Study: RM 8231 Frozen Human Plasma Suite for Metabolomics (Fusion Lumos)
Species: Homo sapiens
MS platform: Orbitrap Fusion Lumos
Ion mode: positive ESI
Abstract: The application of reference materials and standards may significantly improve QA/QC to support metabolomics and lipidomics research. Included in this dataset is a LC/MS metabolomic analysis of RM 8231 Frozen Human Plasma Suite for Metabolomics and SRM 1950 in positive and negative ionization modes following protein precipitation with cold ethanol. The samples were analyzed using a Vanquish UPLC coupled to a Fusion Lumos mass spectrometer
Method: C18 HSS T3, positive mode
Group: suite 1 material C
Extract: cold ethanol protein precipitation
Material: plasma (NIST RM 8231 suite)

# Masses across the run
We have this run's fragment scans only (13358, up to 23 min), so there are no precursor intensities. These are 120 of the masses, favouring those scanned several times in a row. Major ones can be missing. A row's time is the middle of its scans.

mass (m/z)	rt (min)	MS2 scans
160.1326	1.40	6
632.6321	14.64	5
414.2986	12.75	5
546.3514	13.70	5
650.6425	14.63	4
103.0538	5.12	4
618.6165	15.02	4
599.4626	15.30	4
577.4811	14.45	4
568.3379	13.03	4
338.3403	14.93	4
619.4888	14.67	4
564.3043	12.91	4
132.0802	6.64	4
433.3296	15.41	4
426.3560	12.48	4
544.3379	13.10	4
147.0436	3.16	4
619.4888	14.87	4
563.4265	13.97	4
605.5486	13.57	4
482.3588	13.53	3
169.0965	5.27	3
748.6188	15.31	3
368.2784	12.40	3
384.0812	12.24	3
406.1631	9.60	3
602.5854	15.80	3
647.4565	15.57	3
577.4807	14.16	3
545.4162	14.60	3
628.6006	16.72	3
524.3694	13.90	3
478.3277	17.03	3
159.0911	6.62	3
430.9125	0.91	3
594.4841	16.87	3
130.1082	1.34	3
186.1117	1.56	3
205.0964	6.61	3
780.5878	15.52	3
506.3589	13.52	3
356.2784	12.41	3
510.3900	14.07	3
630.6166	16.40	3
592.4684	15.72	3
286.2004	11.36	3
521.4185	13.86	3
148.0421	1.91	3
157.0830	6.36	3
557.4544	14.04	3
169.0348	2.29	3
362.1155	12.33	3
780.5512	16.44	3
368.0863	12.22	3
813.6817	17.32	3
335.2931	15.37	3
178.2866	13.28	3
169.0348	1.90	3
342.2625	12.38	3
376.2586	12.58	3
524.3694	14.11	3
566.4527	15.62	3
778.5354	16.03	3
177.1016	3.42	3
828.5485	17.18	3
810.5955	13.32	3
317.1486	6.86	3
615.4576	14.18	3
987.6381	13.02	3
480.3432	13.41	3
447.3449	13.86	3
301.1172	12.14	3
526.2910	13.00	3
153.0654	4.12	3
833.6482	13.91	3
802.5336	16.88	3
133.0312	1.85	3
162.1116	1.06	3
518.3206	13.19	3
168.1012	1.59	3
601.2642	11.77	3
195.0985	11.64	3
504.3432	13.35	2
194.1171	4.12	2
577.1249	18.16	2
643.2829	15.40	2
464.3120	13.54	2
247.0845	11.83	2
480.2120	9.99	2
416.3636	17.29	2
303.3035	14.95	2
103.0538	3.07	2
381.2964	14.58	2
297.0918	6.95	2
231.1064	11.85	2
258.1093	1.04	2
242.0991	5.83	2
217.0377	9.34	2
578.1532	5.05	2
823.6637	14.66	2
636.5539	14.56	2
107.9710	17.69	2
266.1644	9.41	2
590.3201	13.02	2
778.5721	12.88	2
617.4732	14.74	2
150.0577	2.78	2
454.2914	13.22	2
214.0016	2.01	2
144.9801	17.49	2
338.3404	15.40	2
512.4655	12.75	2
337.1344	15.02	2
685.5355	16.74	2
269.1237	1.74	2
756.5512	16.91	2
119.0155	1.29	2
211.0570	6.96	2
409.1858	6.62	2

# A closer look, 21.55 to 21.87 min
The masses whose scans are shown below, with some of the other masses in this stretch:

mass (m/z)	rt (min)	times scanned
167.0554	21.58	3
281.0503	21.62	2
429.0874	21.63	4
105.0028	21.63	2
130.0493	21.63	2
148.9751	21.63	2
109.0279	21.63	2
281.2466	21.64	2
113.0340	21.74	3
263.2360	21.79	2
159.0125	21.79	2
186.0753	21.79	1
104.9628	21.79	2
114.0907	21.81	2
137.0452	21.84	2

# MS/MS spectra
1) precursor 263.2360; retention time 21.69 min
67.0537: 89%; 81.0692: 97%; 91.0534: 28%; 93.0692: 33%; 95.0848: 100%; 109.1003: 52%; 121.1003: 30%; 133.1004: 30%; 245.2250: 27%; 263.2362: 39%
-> Composition C18H31O+; not identified further. Likely class: Fatty Acyls.
Annotated peaks: m/z 263.2362 precursor; m/z 245.2250 C18H29+ (H2O lost); m/z 133.1004 C10H13+; m/z 121.1003 C9H13+; m/z 109.1003 C8H13+; m/z 95.0848 C7H11+; m/z 93.0692 C7H9+; m/z 91.0534 C7H7+; m/z 81.0692 C6H9+; m/z 67.0537 C5H7+

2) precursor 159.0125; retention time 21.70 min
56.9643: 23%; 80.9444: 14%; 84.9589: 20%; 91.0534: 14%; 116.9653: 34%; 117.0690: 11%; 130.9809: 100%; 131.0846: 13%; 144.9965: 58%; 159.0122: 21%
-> Mass differences fit C2H4 to 130.9809, C3H6 to 116.9653.

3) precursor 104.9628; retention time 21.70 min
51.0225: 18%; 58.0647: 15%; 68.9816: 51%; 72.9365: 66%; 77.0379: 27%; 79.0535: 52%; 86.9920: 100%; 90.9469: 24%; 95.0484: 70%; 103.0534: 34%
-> Mass differences fit CH4O to 72.9365.

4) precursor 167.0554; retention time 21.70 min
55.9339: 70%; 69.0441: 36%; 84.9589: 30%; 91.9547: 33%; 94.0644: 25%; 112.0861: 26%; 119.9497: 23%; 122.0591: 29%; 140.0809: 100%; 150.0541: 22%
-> Ion formula probably C6H7N4O2+. Possibly formed in the source. Much of the strong signal is not assigned to this ion.

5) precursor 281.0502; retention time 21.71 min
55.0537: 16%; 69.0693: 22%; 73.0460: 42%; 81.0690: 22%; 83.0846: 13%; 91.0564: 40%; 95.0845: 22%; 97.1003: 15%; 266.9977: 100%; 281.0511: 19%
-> Reads as siloxane background ion.

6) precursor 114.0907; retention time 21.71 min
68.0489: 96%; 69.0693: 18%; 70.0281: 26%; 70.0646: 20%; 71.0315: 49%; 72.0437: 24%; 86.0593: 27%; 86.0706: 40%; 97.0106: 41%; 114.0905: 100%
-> Likely formula C6H11NO ([M+H]+, ion C6H12NO+).
Candidates for C6H11NO [M+H]+, with the chance of each: Caprolactam, OC1=NCCCCC1, p=0.32; 2-imino-4-methylpentanal, CC(C)CC(=N)C=O, p=0.05; 2-iminohexanal, CCCCC(=N)C=O, p=0.05; none of these, p=0.58
Annotated peaks: m/z 114.0905 precursor; m/z 86.0593 C4H8NO+ (C2H4 lost); m/z 72.0437 C3H6NO+ (C3H6 lost); m/z 70.0646 C4H8N+ (C2H4O lost); m/z 70.0281 C3H4NO+ (C3H8 lost); m/z 69.0693 C5H9+ (CH3NO lost); m/z 68.0489 C4H6N+ (C2H6O lost)

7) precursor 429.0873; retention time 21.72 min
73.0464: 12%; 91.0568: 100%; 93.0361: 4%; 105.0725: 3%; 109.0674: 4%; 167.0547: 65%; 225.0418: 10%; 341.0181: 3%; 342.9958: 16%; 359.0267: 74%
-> Reads as siloxane background ion.

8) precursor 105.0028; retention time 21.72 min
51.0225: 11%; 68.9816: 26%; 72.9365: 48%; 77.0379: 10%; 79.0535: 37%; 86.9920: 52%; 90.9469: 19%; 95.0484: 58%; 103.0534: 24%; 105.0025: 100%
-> Mass differences fit H2O to 86.9920, 2 H2O to 68.9816.

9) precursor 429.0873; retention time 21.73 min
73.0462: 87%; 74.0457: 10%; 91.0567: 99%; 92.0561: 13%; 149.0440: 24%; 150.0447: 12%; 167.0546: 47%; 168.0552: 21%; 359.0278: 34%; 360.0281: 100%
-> Reads as siloxane background ion. This scan alone may not settle the call.

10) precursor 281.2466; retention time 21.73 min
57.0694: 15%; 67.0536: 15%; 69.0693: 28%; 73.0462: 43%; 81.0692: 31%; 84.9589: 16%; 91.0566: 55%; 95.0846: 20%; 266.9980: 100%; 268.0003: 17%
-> Composition C18H33O2+; not identified further. Much of the strong signal is not assigned to this ion.

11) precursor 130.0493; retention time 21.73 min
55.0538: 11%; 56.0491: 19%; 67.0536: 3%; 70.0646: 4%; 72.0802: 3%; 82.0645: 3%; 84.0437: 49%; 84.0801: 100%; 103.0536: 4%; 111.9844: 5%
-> Likely formula C5H7NO3 ([M+H]+, ion C5H8NO3+).

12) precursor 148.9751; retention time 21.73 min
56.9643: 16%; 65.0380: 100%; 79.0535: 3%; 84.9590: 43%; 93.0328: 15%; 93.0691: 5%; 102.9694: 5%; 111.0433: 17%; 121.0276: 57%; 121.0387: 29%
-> Mass differences fit CH2O2 + H2O to 84.9590.

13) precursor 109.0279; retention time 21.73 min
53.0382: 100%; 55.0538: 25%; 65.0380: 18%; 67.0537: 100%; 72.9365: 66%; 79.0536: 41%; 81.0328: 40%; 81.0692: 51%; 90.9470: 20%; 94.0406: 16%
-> Ion formula probably C6H5O2+. Much of the strong signal is not assigned to this ion.

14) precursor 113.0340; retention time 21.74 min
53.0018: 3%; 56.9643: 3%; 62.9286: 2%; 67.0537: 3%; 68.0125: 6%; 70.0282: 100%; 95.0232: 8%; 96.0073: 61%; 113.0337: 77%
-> [M+H]+ of C4H4N2O2; probably Uracil, O=c1cc[nH]c(=O)[nH]1 or a near isomer. Likely class: Diazines.
Candidates for C4H4N2O2 [M+H]+, with the chance of each: Uracil, O=c1cc[nH]c(=O)[nH]1, p=0.41; none of these, p=0.59
Annotated peaks: m/z 113.0337 precursor; m/z 96.0073 C4H2NO2+ (NH3 lost); m/z 95.0232 C4H3N2O+ (H2O lost); m/z 70.0282 C3H4NO+ (HNCO lost); m/z 68.0125 C3H2NO+ (CH3NO lost)

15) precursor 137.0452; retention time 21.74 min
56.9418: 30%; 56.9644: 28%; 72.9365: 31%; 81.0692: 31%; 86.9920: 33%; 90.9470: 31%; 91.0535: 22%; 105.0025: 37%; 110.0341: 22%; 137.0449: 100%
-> Likely formula C5H4N4O ([M+H]+, ion C5H5N4O+). Much of the strong signal is not assigned to this ion.

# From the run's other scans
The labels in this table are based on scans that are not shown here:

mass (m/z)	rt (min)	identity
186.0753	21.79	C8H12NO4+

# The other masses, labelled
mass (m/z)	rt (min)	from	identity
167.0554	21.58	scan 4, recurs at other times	tentatively C6H7N4O2+ (the spectrum may be mixed) (perhaps background, or a peak's tail)
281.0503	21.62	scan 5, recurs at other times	probably a siloxane background ion (perhaps background, or a peak's tail)
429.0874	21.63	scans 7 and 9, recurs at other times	probably a siloxane background ion (perhaps background, or a peak's tail)
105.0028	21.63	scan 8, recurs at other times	unassigned (perhaps background, or a peak's tail)
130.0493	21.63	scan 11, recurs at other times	probably C5H7NO3 [M+H]+ (perhaps background, or a peak's tail)
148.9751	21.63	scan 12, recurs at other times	unassigned (perhaps background, or a peak's tail)
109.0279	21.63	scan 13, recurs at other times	tentatively C6H5O2+ (the spectrum may be mixed) (perhaps background, or a peak's tail)
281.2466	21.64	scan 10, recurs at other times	probably C18H33O2+ (the spectrum may be mixed) (perhaps background, or a peak's tail)
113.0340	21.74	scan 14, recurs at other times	likely Uracil or an isomer, C4H4N2O2 [M+H]+ (perhaps background, or a peak's tail)
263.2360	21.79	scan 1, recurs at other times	C18H31O+ (perhaps background, or a peak's tail)
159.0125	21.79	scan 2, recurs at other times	unassigned (perhaps background, or a peak's tail)
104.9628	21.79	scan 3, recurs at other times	unassigned (perhaps background, or a peak's tail)
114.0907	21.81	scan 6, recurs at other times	probably C6H11NO [M+H]+ (perhaps background, or a peak's tail)
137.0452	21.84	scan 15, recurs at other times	probably C5H4N4O [M+H]+ (the spectrum may be mixed) (perhaps background, or a peak's tail)